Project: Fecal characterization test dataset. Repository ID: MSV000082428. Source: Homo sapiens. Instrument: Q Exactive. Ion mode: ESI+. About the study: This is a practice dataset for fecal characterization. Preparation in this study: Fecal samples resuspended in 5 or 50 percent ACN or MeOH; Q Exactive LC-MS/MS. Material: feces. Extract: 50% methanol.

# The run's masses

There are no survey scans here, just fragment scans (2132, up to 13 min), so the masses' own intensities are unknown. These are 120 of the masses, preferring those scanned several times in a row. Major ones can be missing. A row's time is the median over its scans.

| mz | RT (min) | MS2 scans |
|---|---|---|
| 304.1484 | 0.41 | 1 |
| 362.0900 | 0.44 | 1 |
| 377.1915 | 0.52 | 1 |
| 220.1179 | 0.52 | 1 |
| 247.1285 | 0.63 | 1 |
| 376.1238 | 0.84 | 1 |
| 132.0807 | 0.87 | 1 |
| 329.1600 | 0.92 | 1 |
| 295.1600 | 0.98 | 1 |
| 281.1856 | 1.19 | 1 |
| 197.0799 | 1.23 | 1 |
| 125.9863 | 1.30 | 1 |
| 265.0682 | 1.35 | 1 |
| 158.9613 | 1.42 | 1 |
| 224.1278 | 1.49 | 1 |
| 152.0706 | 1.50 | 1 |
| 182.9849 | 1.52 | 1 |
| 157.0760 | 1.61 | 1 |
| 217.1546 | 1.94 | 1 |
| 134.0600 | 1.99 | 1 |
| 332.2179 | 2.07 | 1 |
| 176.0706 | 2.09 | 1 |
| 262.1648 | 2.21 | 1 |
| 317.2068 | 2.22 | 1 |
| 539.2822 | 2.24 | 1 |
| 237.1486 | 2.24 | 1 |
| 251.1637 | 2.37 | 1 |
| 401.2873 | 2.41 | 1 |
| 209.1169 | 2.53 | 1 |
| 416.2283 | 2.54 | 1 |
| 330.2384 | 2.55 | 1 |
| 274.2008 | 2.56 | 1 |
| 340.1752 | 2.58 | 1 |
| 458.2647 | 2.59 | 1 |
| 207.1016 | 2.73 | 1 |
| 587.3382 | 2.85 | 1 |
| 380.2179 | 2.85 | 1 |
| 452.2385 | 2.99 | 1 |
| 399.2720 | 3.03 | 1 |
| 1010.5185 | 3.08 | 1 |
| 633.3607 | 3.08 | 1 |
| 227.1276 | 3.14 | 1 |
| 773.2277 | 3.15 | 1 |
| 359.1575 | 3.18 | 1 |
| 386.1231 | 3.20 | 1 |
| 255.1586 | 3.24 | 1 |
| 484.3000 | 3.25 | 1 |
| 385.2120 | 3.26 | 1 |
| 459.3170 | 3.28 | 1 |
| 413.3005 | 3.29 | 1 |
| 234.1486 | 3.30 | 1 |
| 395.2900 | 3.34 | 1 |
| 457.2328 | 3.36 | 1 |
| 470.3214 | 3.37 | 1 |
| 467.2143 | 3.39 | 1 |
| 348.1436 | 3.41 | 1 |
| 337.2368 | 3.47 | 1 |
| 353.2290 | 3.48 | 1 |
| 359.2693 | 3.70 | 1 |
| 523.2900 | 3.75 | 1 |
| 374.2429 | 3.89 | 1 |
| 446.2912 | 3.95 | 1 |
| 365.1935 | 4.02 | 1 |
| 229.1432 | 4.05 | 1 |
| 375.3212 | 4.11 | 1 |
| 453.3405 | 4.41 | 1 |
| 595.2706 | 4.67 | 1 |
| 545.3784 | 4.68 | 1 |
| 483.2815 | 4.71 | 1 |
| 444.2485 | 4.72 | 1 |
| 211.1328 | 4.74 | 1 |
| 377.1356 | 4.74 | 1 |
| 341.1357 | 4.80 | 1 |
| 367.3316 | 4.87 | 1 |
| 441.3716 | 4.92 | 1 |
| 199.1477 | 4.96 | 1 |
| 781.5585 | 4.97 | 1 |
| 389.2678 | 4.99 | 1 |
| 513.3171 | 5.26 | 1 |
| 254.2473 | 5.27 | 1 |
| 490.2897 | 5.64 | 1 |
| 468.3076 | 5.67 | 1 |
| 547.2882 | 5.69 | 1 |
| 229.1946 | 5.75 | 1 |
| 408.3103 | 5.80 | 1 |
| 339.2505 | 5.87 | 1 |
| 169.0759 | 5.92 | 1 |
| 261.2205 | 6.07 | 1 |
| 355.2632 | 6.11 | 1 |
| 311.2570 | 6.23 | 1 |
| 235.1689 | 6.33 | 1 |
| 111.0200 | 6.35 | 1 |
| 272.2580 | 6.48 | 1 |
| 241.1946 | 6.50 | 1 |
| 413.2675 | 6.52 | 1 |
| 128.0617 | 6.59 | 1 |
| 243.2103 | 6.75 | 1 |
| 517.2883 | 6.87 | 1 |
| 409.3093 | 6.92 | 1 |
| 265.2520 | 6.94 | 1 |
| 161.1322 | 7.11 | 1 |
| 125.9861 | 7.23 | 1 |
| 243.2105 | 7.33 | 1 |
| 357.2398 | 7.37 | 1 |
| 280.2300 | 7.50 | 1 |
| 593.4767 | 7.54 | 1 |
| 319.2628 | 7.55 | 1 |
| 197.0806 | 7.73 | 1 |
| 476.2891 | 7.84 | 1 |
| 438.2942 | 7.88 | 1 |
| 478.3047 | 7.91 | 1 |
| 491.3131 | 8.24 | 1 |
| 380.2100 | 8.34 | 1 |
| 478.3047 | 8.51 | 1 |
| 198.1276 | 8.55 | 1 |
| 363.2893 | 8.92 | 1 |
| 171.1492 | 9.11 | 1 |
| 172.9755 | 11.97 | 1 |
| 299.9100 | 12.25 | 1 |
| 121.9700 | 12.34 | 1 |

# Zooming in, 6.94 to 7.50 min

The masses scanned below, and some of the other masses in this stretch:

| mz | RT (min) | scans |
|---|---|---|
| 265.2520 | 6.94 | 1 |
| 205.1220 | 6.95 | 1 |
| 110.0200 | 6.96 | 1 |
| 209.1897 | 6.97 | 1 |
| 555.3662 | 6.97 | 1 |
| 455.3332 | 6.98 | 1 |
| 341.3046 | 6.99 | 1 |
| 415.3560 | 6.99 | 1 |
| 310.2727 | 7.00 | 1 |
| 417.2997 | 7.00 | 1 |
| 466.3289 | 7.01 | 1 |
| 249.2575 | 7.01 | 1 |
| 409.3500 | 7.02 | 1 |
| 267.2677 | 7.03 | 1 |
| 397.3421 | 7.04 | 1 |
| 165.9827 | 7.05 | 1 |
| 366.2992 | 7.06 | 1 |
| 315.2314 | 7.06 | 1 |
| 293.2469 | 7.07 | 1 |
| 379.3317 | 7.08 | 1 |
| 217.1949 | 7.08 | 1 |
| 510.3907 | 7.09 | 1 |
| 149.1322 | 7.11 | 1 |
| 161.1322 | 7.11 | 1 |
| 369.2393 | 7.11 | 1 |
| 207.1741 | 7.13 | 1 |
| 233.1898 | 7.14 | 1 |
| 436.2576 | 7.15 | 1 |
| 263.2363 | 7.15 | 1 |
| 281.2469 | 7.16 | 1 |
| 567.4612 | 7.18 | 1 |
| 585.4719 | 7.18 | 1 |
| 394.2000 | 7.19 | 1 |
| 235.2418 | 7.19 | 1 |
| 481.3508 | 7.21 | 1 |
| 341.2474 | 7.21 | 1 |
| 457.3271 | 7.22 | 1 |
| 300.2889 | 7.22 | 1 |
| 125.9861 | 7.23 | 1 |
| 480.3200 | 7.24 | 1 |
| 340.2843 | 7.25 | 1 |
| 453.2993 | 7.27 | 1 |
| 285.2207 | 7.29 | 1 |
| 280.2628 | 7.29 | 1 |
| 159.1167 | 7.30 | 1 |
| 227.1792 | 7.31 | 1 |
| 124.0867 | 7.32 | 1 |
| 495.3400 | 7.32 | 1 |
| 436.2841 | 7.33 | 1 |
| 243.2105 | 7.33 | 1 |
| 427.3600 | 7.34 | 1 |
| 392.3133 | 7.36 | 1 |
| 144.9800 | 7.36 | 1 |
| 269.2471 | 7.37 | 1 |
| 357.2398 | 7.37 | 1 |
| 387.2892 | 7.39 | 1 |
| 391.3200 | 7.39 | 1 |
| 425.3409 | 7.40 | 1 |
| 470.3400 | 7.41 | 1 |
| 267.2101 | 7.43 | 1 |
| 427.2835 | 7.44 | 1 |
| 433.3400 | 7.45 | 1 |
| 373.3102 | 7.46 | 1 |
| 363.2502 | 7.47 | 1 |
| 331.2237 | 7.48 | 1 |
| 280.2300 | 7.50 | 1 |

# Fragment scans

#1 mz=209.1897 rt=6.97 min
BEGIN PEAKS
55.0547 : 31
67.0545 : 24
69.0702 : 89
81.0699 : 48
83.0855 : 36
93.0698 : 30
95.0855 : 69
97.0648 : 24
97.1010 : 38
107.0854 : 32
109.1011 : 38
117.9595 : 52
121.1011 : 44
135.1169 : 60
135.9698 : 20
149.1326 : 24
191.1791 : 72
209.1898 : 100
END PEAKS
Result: Ion formula C14H25O+; adduct and structure open. Estimated probability 1.00. Class: Fatty Acyls.
Peak assignments:
- 55.0547 C4H7+ (C10H18O lost)
- 67.0545 C5H7+ (C9H18O lost)
- 69.0702 C5H9+ (C9H16O lost)
- 81.0699 C6H9+ (C8H16O lost)
- 83.0855 C6H11+ (C8H14O lost)
- 93.0698 C7H9+ (C7H16O lost)
- 95.0855 C7H11+ (C7H14O lost)
- 97.0648 C6H9O+ (C8H16 lost)
- 97.1010 C7H13+ (C7H12O lost)
- 107.0854 C8H11+ (C6H14O lost)
- 109.1011 C8H13+ (C6H12O lost)
- 121.1011 C9H13+ (C5H12O lost)
- 135.1169 C10H15+ (C4H10O lost)
- 149.1326 C11H17+ (C3H8O lost)
- 191.1791 C14H23+ (H2O lost)
- 209.1898 precursor

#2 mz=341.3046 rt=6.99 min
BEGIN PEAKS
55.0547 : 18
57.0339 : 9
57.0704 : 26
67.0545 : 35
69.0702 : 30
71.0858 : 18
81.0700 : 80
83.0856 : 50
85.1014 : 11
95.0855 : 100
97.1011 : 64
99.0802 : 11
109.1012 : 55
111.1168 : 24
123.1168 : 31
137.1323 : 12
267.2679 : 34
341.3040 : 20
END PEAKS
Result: Ion formula C21H41O3+; adduct and structure open. Estimated probability 1.00.
Peak assignments:
- 55.0547 C4H7+
- 57.0339 C3H5O+
- 57.0704 C4H9+
- 67.0545 C5H7+
- 69.0702 C5H9+
- 71.0858 C5H11+
- 81.0700 C6H9+
- 83.0856 C6H11+
- 85.1014 C6H13+
- 95.0855 C7H11+
- 97.1011 C7H13+
- 99.0802 C6H11O+
- 109.1012 C8H13+
- 111.1168 C8H15+
- 123.1168 C9H15+
- 137.1323 C10H17+
- 267.2679 C18H35O+ (C3H6O2 lost)
- 341.3040 precursor

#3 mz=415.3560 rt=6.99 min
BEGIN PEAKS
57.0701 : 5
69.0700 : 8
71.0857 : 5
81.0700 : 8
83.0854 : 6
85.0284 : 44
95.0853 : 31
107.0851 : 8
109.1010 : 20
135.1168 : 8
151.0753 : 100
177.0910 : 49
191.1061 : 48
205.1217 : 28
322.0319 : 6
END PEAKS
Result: Tentative composition C28H47O2+. Estimated probability 0.58.
Peak assignments:
- 57.0701 C4H9+
- 69.0700 C5H9+
- 71.0857 C5H11+
- 81.0700 C6H9+
- 83.0854 C6H11+
- 85.0284 C4H5O2+
- 95.0853 C7H11+
- 107.0851 C8H11+
- 109.1010 C8H13+
- 135.1168 C10H15+
- 151.0753 C9H11O2+
- 177.0910 C11H13O2+
- 191.1061 C12H15O2+
- 205.1217 C13H17O2+

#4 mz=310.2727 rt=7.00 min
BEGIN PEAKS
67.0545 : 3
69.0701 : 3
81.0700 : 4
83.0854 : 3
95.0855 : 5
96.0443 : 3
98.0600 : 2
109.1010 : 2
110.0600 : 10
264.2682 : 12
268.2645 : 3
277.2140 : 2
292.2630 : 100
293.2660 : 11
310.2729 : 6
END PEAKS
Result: Ion formula C19H36NO2+; adduct and structure open. Estimated probability 1.00.
Peak assignments:
- 95.0855 C7H11+
- 110.0600 C6H8NO+
- 264.2682 C18H34N+ (CH2O2 lost)
- 292.2630 C19H34NO+ (H2O lost)
- 310.2729 precursor

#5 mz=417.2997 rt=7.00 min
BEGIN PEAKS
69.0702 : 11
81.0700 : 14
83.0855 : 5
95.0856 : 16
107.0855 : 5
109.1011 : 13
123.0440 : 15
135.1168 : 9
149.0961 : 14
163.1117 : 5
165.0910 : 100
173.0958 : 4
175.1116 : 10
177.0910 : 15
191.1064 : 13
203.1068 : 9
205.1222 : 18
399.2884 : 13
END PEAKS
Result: Ion formula C26H41O4+; adduct and structure open. Estimated probability 1.00. Class: Prenol lipids.
Peak assignments:
- 69.0702 C5H9+
- 81.0700 C6H9+
- 83.0855 C6H11+
- 95.0856 C7H11+
- 107.0855 C8H11+
- 109.1011 C8H13+
- 123.0440 C7H7O2+
- 135.1168 C10H15+
- 149.0961 C10H13O+
- 163.1117 C11H15O+
- 165.0910 C10H13O2+
- 175.1116 C12H15O+
- 177.0910 C11H13O2+
- 191.1064 C12H15O2+
- 203.1068 C13H15O2+
- 205.1222 C13H17O2+
- 399.2884 C26H39O3+ (H2O lost)

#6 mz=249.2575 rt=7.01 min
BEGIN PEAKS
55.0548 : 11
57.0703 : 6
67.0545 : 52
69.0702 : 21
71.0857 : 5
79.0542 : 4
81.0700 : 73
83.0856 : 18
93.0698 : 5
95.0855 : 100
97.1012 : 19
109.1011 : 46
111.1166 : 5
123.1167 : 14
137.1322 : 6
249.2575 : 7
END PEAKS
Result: Ion formula C18H33+; adduct and structure open. Estimated probability 1.00.
Peak assignments:
- 55.0548 C4H7+ (C14H26 lost)
- 57.0703 C4H9+ (C14H24 lost)
- 67.0545 C5H7+ (C13H26 lost)
- 69.0702 C5H9+ (C13H24 lost)
- 71.0857 C5H11+ (C13H22 lost)
- 81.0700 C6H9+ (C12H24 lost)
- 83.0856 C6H11+ (C12H22 lost)
- 93.0698 C7H9+ (C11H24 lost)
- 95.0855 C7H11+ (C11H22 lost)
- 97.1012 C7H13+ (C11H20 lost)
- 109.1011 C8H13+ (C10H20 lost)
- 111.1166 C8H15+ (C10H18 lost)
- 123.1167 C9H15+ (C9H18 lost)
- 137.1322 C10H17+ (C8H16 lost)
- 249.2575 precursor

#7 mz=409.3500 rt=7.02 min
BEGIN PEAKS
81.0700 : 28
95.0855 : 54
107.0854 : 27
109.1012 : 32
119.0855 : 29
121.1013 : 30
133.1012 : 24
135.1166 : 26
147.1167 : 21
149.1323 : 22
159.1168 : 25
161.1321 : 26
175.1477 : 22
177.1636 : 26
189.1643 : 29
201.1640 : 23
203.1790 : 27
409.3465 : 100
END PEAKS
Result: By mass alone: 161.1321 C12H17+, 159.1168 C12H15+, 149.1323 C11H17+, 147.1167 C11H15+, 135.1166 C10H15+, 133.1012 C10H13+, 121.1013 C9H13+, 119.0855 C9H11+, 109.1012 C8H13+, 107.0854 C8H11+, 95.0855 C7H11+, 81.0700 C6H9+. Formula candidates: C26H49OS+ 0.15. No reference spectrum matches.

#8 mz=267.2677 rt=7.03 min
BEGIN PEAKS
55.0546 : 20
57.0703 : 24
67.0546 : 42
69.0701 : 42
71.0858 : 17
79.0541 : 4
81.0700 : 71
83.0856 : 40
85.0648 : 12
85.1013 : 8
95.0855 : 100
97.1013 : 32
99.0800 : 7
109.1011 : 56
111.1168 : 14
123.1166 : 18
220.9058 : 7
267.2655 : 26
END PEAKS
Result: Ion formula C18H35O+; adduct and structure open. Estimated probability 1.00. Class: Fatty Acyls.
Peak assignments:
- 55.0546 C4H7+
- 57.0703 C4H9+
- 67.0546 C5H7+
- 69.0701 C5H9+ (C13H26O lost)
- 71.0858 C5H11+ (C13H24O lost)
- 79.0541 C6H7+
- 81.0700 C6H9+ (C12H26O lost)
- 83.0856 C6H11+ (C12H24O lost)
- 85.0648 C5H9O+ (C13H26 lost)
- 85.1013 C6H13+ (C12H22O lost)
- 95.0855 C7H11+ (C11H24O lost)
- 97.1013 C7H13+ (C11H22O lost)
- 99.0800 C6H11O+ (C12H24 lost)
- 109.1011 C8H13+ (C10H22O lost)
- 111.1168 C8H15+ (C10H20O lost)
- 123.1166 C9H15+ (C9H20O lost)
- 267.2655 precursor

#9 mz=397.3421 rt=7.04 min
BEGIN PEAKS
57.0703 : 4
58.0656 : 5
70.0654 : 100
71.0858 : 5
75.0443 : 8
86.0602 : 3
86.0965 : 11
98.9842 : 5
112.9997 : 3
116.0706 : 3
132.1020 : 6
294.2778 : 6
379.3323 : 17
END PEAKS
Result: Likely formula C23H44N2O3 ([M+H]+, ion C23H45N2O3+). Estimated probability 0.76. Class: Carboxylic acids and derivatives.
Peak assignments:
- 58.0656 C3H8N+
- 70.0654 C4H8N+
- 71.0858 C5H11+
- 75.0443 C3H7O2+
- 86.0965 C5H12N+
- 132.1020 C6H14NO2+
- 294.2778 C19H36NO+ (C4H9NO2 lost)
- 379.3323 C23H43N2O2+ (H2O lost)

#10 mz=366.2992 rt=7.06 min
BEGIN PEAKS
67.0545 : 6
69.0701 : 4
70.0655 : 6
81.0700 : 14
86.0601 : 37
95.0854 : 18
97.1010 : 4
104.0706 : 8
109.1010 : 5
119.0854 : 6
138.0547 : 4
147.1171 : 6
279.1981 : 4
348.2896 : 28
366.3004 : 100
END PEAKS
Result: Ion formula C22H40NO3+; adduct and structure open. Estimated probability 0.99.
Peak assignments:
- 67.0545 C5H7+
- 69.0701 C5H9+
- 70.0655 C4H8N+
- 81.0700 C6H9+
- 86.0601 C4H8NO+
- 95.0854 C7H11+
- 97.1010 C7H13+
- 104.0706 C4H10NO2+
- 109.1010 C8H13+
- 119.0854 C9H11+
- 138.0547 C7H8NO2+
- 147.1171 C11H15+
- 348.2896 C22H38NO2+ (H2O lost)
- 366.3004 precursor

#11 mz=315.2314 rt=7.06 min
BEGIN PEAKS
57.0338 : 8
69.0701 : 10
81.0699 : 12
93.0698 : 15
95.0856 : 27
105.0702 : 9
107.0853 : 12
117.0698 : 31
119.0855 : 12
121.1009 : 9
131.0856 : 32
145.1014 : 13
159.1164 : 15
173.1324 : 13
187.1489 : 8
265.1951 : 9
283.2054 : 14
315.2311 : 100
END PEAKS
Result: Ion formula C21H31O2+; adduct and structure open. Estimated probability 1.00.
Peak assignments:
- 57.0338 C3H5O+
- 69.0701 C5H9+
- 81.0699 C6H9+
- 93.0698 C7H9+
- 95.0856 C7H11+
- 105.0702 C8H9+
- 107.0853 C8H11+
- 117.0698 C9H9+ (C12H22O2 lost)
- 119.0855 C9H11+ (C12H20O2 lost)
- 121.1009 C9H13+ (C12H18O2 lost)
- 131.0856 C10H11+ (C11H20O2 lost)
- 145.1014 C11H13+ (C10H18O2 lost)
- 159.1164 C12H15+ (C9H16O2 lost)
- 173.1324 C13H17+ (C8H14O2 lost)
- 187.1489 C14H19+ (C7H12O2 lost)
- 265.1951 C20H25+
- 283.2054 C20H27O+ (CH4O lost)
- 315.2311 precursor

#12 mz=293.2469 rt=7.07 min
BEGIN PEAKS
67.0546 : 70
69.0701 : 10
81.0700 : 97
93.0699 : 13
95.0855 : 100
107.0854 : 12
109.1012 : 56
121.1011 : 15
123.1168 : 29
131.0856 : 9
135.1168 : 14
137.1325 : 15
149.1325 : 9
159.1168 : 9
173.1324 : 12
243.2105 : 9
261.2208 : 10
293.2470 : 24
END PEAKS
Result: Tentatively the lipid FA 18:3 methyl ester (C19H32O2, [M+H]+). Estimated probability 0.84.
Peak assignments:
- 67.0546 C5H7+
- 69.0701 C5H9+
- 81.0700 C6H9+
- 93.0699 C7H9+
- 95.0855 C7H11+ (C12H22O2 lost)
- 107.0854 C8H11+ (C11H22O2 lost)
- 109.1012 C8H13+ (C11H20O2 lost)
- 121.1011 C9H13+ (C10H20O2 lost)
- 123.1168 C9H15+ (C10H18O2 lost)
- 131.0856 C10H11+
- 135.1168 C10H15+ (C9H18O2 lost)
- 137.1325 C10H17+ (C9H16O2 lost)
- 149.1325 C11H17+ (C8H16O2 lost)
- 159.1168 C12H15+
- 243.2105 C18H27+
- 261.2208 C18H29O+ (CH4O lost)
- 293.2470 precursor

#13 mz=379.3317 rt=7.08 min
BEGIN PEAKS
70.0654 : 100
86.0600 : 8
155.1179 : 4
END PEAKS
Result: Appears at about the same time as scan 9, and the two masses fit one molecule, C23H44N2O3, as [M+H]+ there and [M+H-H2O]+ here. That would make the ion C23H43N2O2+.
Peak assignments:
- 70.0654 C4H8N+
- 86.0600 C4H8NO+

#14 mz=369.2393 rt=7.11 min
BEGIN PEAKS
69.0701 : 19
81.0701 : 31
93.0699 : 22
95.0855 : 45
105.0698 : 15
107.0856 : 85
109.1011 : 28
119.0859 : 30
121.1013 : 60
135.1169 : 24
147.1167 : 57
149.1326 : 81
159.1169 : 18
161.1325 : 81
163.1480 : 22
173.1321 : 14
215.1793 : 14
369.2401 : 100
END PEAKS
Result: Ion formula C24H33O3+; adduct and structure open. Estimated probability 1.00.
Peak assignments:
- 69.0701 C5H9+
- 81.0701 C6H9+
- 93.0699 C7H9+
- 95.0855 C7H11+
- 105.0698 C8H9+
- 107.0856 C8H11+
- 109.1011 C8H13+
- 119.0859 C9H11+
- 121.1013 C9H13+
- 135.1169 C10H15+
- 147.1167 C11H15+
- 149.1326 C11H17+
- 159.1169 C12H15+
- 161.1325 C12H17+
- 163.1480 C12H19+
- 173.1321 C13H17+ (C11H16O3 lost)
- 215.1793 C16H23+ (C8H10O3 lost)
- 369.2401 precursor

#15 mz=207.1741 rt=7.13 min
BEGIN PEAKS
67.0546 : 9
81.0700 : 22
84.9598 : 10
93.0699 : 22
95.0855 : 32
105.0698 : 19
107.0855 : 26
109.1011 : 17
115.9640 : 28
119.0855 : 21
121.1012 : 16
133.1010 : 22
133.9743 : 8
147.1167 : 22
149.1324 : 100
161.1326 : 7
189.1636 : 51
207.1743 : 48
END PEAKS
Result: Ion formula C14H23O+; adduct and structure open. Estimated probability 1.00.
Peak assignments:
- 67.0546 C5H7+ (C9H16O lost)
- 81.0700 C6H9+ (C8H14O lost)
- 93.0699 C7H9+ (C7H14O lost)
- 95.0855 C7H11+ (C7H12O lost)
- 105.0698 C8H9+ (C6H14O lost)
- 107.0855 C8H11+ (C6H12O lost)
- 109.1011 C8H13+ (C6H10O lost)
- 119.0855 C9H11+ (C5H12O lost)
- 121.1012 C9H13+ (C5H10O lost)
- 133.1010 C10H13+ (C4H10O lost)
- 147.1167 C11H15+ (C3H8O lost)
- 149.1324 C11H17+ (C3H6O lost)
- 161.1326 C12H17+ (C2H6O lost)
- 189.1636 C14H21+ (H2O lost)
- 207.1743 precursor
Candidates for C14H22O [M+H]+, with the chance of each:
- alpha-Irone, CC(=O)C=CC1C(C)=CCC(C)C1(C)C: 0.10
- none of these: 0.90

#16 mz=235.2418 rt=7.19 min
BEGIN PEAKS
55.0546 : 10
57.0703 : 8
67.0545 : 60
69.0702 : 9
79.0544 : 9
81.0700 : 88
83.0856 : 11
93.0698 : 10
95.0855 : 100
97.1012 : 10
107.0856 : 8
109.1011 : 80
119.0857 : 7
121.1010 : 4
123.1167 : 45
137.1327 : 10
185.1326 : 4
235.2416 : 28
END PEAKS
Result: Ion formula C17H31+; adduct and structure open. Estimated probability 1.00.
Peak assignments:
- 55.0546 C4H7+ (C13H24 lost)
- 57.0703 C4H9+ (C13H22 lost)
- 67.0545 C5H7+ (C12H24 lost)
- 69.0702 C5H9+ (C12H22 lost)
- 79.0544 C6H7+ (C11H24 lost)
- 81.0700 C6H9+ (C11H22 lost)
- 83.0856 C6H11+ (C11H20 lost)
- 93.0698 C7H9+ (C10H22 lost)
- 95.0855 C7H11+ (C10H20 lost)
- 97.1012 C7H13+ (C10H18 lost)
- 107.0856 C8H11+ (C9H20 lost)
- 109.1011 C8H13+ (C9H18 lost)
- 123.1167 C9H15+ (C8H16 lost)
- 137.1327 C10H17+ (C7H14 lost)
- 235.2416 precursor
Candidates, with the chance of each:
- heptadeca-8,10-dien-7-ol, CCCCCCC=CC=CC(O)CCCCCC as [M+H-H2O]+: 0.07
- heptadeca-9,11-dien-8-ol, CCCCCC=CC=CC(O)CCCCCCC as [M+H-H2O]+: 0.07
- heptadeca-7,9-dien-6-ol, CCCCCCCC=CC=CC(O)CCCCC as [M+H-H2O]+: 0.07
- 3Z,6Z,9Z-Heptadecatriene, CCC=CCC=CCC=CCCCCCCC as [M+H]+: 0.07
- none of these: 0.72

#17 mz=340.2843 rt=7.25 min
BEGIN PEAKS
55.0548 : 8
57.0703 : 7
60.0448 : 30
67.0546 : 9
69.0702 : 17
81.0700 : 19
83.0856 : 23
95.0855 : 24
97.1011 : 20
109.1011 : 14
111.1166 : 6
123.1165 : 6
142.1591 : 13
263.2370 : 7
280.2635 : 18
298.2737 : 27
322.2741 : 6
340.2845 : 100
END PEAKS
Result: Ion formula C20H38NO3+; adduct and structure open. Estimated probability 1.00.
Peak assignments:
- 55.0548 C4H7+
- 57.0703 C4H9+
- 60.0448 C2H6NO+
- 67.0546 C5H7+
- 69.0702 C5H9+
- 81.0700 C6H9+
- 83.0856 C6H11+
- 95.0855 C7H11+
- 97.1011 C7H13+
- 109.1011 C8H13+
- 111.1166 C8H15+
- 123.1165 C9H15+
- 142.1591 C9H20N+ (C11H18O3 lost)
- 263.2370 C18H31O+ (C2H7NO2 lost)
- 280.2635 C18H34NO+ (C2H4O2 lost)
- 298.2737 C18H36NO2+ (C2H2O lost)
- 322.2741 C20H36NO2+ (H2O lost)
- 340.2845 precursor

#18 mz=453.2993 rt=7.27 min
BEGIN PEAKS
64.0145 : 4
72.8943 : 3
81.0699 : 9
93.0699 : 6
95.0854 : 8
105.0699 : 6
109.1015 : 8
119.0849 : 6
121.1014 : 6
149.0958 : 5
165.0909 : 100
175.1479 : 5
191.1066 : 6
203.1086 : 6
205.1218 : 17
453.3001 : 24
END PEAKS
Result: Ion formula C29H41O4+; adduct and structure open. Estimated probability 0.99. Class: Prenol lipids.
Peak assignments:
- 81.0699 C6H9+
- 93.0699 C7H9+
- 95.0854 C7H11+
- 105.0699 C8H9+
- 109.1015 C8H13+
- 119.0849 C9H11+
- 121.1014 C9H13+
- 149.0958 C10H13O+
- 165.0909 C10H13O2+
- 175.1479 C13H19+
- 191.1066 C12H15O2+
- 205.1218 C13H17O2+
- 453.3001 precursor

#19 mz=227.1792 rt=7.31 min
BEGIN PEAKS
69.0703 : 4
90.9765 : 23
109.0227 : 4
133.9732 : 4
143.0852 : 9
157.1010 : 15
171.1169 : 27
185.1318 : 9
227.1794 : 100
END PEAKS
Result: Ion formula C17H23+; adduct and structure open. Possibly formed in the source. Estimated probability 1.00.
Peak assignments:
- 69.0703 C5H9+ (C12H14 lost)
- 143.0852 C11H11+ (C6H12 lost)
- 157.1010 C12H13+ (C5H10 lost)
- 171.1169 C13H15+ (C4H8 lost)
- 185.1318 C14H17+ (C3H6 lost)
- 227.1794 precursor

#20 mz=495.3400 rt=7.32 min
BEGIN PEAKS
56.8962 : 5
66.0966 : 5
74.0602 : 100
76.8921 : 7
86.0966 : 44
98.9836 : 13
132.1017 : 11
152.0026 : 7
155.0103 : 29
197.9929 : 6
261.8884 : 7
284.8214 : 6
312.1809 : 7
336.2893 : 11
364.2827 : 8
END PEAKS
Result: By mass alone: 132.1017 C6H14NO2+, 86.0966 C5H12N+, 74.0602 C3H8NO+. Often a marker: 86.0966 (leucine or isoleucine immonium); isomers are possible. No formula scored well. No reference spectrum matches.

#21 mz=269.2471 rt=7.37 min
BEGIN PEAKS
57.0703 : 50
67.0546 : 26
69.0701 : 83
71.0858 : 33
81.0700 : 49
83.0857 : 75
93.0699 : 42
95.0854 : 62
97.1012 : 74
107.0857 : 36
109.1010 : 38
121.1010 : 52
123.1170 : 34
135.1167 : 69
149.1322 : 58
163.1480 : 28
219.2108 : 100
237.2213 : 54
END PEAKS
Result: Ion formula C17H33O2+; adduct and structure open. Estimated probability 1.00.
Peak assignments:
- 57.0703 C4H9+
- 67.0546 C5H7+
- 69.0701 C5H9+
- 71.0858 C5H11+ (C12H22O2 lost)
- 81.0700 C6H9+ (C11H24O2 lost)
- 83.0857 C6H11+ (C11H22O2 lost)
- 93.0699 C7H9+
- 95.0854 C7H11+ (C10H22O2 lost)
- 97.1012 C7H13+ (C10H20O2 lost)
- 107.0857 C8H11+
- 109.1010 C8H13+ (C9H20O2 lost)
- 121.1010 C9H13+
- 123.1170 C9H15+ (C8H18O2 lost)
- 135.1167 C10H15+
- 219.2108 C16H27+
- 237.2213 C16H29O+ (CH4O lost)
Candidates for C17H34O3 [M+H-H2O]+, with the chance of each:
- methyl 7-hydroxyhexadecanoate, CCCCCCCCCC(O)CCCCCC(=O)OC: 0.07
- methyl 10-hydroxyhexadecanoate, CCCCCCC(O)CCCCCCCCC(=O)OC: 0.07
- methyl 8-hydroxyhexadecanoate, CCCCCCCCC(O)CCCCCCC(=O)OC: 0.06
- methyl 6-hydroxyhexadecanoate, CCCCCCCCCCC(O)CCCCC(=O)OC: 0.05
- methyl 9-hydroxyhexadecanoate, CCCCCCCC(O)CCCCCCCC(=O)OC: 0.03
- none of these: 0.72

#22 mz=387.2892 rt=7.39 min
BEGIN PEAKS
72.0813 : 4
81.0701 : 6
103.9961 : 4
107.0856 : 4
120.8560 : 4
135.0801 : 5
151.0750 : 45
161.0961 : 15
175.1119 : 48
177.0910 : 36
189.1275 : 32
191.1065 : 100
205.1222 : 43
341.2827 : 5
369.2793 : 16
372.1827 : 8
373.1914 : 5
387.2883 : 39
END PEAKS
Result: Tentative composition C25H39O3+. Estimated probability 0.89.
Peak assignments:
- 81.0701 C6H9+
- 135.0801 C9H11O+
- 151.0750 C9H11O2+
- 161.0961 C11H13O+
- 175.1119 C12H15O+
- 177.0910 C11H13O2+
- 189.1275 C13H17O+ (C12H22O2 lost)
- 191.1065 C12H15O2+ (C13H24O lost)
- 205.1222 C13H17O2+ (C12H22O lost)
- 341.2827 C24H37O+ (CH2O2 lost)
- 369.2793 C25H37O2+ (H2O lost)
- 387.2883 precursor

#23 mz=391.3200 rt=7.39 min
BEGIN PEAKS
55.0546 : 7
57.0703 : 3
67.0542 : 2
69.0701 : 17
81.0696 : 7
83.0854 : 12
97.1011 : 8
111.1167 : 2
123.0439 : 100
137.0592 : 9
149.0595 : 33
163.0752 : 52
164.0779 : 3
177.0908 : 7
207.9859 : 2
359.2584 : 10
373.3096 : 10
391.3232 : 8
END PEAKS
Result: Ion formula C25H43O3+; adduct and structure open. Estimated probability 1.00. Class: Fatty Acyls.
Peak assignments:
- 55.0546 C4H7+
- 69.0701 C5H9+
- 81.0696 C6H9+
- 83.0854 C6H11+
- 97.1011 C7H13+
- 123.0439 C7H7O2+
- 137.0592 C8H9O2+
- 149.0595 C9H9O2+
- 163.0752 C10H11O2+
- 177.0908 C11H13O2+
- 373.3096 C25H41O2+ (H2O lost)
- 391.3232 precursor
Candidates for C25H42O3 [M+H]+, with the chance of each:
- 1-(3,5-dihydroxyphenyl)nonadecan-2-one, CCCCCCCCCCCCCCCCCC(=O)Cc1cc(O)cc(O)c1: 0.10
- OCCCCCCCCCCC=CCCCCCCCc1cc(O)cc(O)c1 (in silico): 0.03
- none of these: 0.87

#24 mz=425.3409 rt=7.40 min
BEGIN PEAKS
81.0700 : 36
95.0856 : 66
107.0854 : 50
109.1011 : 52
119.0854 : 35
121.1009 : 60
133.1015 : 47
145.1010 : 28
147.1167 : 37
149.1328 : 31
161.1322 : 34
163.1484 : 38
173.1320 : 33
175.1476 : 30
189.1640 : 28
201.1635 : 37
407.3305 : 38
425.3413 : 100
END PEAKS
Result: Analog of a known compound (CC(=CCCC(C)C1CCC2(C)C3=CCC4C(C)(C)C(=O)CCC4(C)C3CCC12C)C(=O)O); mass difference -30.0106, -CH2O. 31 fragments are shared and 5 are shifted. Ion C29H45O2+, neutral C29H44O2. The formula is firmer than the structure.
Peak assignments:
- 81.0700 C6H9+
- 95.0856 C7H11+
- 107.0854 C8H11+
- 109.1011 C8H13+
- 119.0854 C9H11+
- 121.1009 C9H13+
- 133.1015 C10H13+
- 145.1010 C11H13+
- 147.1167 C11H15+
- 149.1328 C11H17+
- 161.1322 C12H17+
- 163.1484 C12H19+
- 173.1320 C13H17+
- 175.1476 C13H19+
- 189.1640 C14H21+
- 201.1635 C15H21+
- 407.3305 C29H43O+ (H2O lost)
- 425.3413 precursor

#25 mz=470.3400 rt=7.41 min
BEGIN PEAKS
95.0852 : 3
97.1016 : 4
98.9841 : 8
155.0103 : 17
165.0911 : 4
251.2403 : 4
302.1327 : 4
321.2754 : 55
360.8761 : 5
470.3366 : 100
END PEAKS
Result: By mass alone: 97.1016 C7H13+, 95.0852 C7H11+. No formula scored well. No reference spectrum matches.

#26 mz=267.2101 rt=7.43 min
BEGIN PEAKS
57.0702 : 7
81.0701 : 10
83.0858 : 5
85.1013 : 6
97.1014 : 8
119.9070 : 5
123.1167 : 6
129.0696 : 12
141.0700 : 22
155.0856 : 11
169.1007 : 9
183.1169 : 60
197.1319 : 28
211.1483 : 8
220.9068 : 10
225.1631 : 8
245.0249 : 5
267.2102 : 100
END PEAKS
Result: Ion formula C20H27+; adduct and structure open. Estimated probability 0.97.
Peak assignments:
- 57.0702 C4H9+
- 81.0701 C6H9+ (C14H18 lost)
- 83.0858 C6H11+ (C14H16 lost)
- 85.1013 C6H13+ (C14H14 lost)
- 97.1014 C7H13+ (C13H14 lost)
- 123.1167 C9H15+ (C11H12 lost)
- 129.0696 C10H9+ (C10H18 lost)
- 141.0700 C11H9+ (C9H18 lost)
- 155.0856 C12H11+ (C8H16 lost)
- 169.1007 C13H13+ (C7H14 lost)
- 183.1169 C14H15+ (C6H12 lost)
- 197.1319 C15H17+ (C5H10 lost)
- 211.1483 C16H19+ (C4H8 lost)
- 225.1631 C17H21+ (C3H6 lost)
- 267.2102 precursor
Candidates for C20H28O [M+H-H2O]+, with the chance of each:
- Dehydroabietal, CC(C)c1ccc2c(c1)CCC1C(C)(C=O)CCCC21C: 0.22
- none of these: 0.78

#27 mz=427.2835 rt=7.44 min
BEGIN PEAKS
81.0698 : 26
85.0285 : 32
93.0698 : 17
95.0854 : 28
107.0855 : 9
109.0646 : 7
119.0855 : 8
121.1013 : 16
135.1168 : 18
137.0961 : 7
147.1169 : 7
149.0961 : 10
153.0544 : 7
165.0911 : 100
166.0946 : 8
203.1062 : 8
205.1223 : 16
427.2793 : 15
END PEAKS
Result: Tentative composition C27H39O4+. Estimated probability 0.82.
Peak assignments:
- 81.0698 C6H9+
- 85.0285 C4H5O2+
- 93.0698 C7H9+
- 95.0854 C7H11+
- 107.0855 C8H11+
- 109.0646 C7H9O+
- 119.0855 C9H11+
- 121.1013 C9H13+
- 135.1168 C10H15+
- 137.0961 C9H13O+
- 147.1169 C11H15+
- 149.0961 C10H13O+
- 153.0544 C8H9O3+
- 165.0911 C10H13O2+
- 203.1062 C13H15O2+
- 205.1223 C13H17O2+
- 427.2793 precursor

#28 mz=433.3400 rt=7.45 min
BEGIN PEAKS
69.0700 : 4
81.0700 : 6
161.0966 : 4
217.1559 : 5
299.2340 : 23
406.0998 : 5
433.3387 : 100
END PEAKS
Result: By mass alone: 81.0700 C6H9+, 69.0700 C5H9+. Formula candidates: C26H45N2O3+ 0.27. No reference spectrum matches.

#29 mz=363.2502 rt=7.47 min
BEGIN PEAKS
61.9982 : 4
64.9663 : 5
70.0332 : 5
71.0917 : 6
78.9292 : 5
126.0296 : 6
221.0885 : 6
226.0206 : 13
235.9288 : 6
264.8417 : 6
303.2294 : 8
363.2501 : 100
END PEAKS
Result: Tentative composition C20H36NaO4+.

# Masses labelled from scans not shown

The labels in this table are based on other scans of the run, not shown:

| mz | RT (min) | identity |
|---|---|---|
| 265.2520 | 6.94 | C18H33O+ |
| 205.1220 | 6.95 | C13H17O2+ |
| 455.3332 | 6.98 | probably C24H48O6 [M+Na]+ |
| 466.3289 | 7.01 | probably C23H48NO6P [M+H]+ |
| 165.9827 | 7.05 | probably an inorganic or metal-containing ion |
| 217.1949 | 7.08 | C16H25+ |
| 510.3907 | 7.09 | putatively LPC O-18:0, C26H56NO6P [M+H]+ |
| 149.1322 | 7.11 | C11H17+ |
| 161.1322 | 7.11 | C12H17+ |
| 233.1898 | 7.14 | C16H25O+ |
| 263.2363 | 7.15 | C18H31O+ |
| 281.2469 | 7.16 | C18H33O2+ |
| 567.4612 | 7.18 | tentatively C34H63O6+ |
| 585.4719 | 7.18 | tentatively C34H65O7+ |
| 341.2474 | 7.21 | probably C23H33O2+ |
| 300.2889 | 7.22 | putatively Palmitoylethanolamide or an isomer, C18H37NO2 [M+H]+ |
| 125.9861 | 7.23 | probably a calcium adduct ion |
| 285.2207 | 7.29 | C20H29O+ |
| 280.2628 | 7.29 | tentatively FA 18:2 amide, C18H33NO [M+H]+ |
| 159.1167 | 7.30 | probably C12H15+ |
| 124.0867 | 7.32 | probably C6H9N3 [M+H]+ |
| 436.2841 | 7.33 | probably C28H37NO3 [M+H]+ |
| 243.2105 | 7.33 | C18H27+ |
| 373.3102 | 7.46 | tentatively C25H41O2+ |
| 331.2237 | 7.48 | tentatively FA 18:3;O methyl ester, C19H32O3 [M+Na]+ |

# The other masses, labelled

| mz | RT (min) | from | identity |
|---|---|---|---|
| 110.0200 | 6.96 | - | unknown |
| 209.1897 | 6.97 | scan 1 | C14H25O+ |
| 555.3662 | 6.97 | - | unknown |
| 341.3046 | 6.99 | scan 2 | C21H41O3+ |
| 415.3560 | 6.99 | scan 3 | tentatively C28H47O2+ |
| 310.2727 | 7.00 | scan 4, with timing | probably [M+NH4]+ of the molecule that gives 293.2469 (tentatively FA 18:3 methyl ester) |
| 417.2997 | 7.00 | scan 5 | C26H41O4+ |
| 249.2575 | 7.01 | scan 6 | C18H33+ |
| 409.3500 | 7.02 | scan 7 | unknown |
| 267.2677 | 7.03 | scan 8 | C18H35O+ |
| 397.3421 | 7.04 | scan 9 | probably C23H44N2O3 [M+H]+ |
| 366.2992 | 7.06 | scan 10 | C22H40NO3+ |
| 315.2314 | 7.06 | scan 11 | C21H31O2+ |
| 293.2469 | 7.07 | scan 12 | tentatively FA 18:3 methyl ester, C19H32O2 [M+H]+ |
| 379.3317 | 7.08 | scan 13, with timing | probably [M+H-H2O]+ of the molecule that gives 397.3421 (C23H44N2O3) |
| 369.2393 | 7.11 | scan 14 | C24H33O3+ |
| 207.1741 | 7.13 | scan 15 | C14H23O+ |
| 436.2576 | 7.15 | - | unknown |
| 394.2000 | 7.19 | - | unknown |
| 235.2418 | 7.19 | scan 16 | C17H31+ |
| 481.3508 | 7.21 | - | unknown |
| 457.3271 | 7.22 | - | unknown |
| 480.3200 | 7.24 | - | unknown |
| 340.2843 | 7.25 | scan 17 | C20H38NO3+ |
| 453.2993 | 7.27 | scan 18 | C29H41O4+ |
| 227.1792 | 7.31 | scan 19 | C17H23+ |
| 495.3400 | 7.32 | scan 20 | unknown |
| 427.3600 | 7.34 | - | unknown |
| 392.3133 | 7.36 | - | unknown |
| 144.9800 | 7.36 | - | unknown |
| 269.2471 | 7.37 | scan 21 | C17H33O2+ |
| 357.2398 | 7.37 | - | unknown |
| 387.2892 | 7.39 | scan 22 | tentatively C25H39O3+ |
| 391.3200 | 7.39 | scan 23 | C25H43O3+ |
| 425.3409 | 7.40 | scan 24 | C29H45O2+ |
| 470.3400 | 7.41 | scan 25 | unknown |
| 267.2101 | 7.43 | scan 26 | C20H27+ |
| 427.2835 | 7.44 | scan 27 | tentatively C27H39O4+ |
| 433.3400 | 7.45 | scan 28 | unknown |
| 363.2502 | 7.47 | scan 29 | tentatively C20H36NaO4+ |
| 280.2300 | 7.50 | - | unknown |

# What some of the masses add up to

- At 7.04 min, 2 masses probably come from one molecule, C23H44N2O3: 397.3421 [M+H]+ and 379.3317 [M+H-H2O]+.
- At 7.07 min, 2 masses probably come from one molecule, tentatively FA 18:3 methyl ester (C19H32O2): 293.2469 [M+H]+ and 310.2727 [M+NH4]+.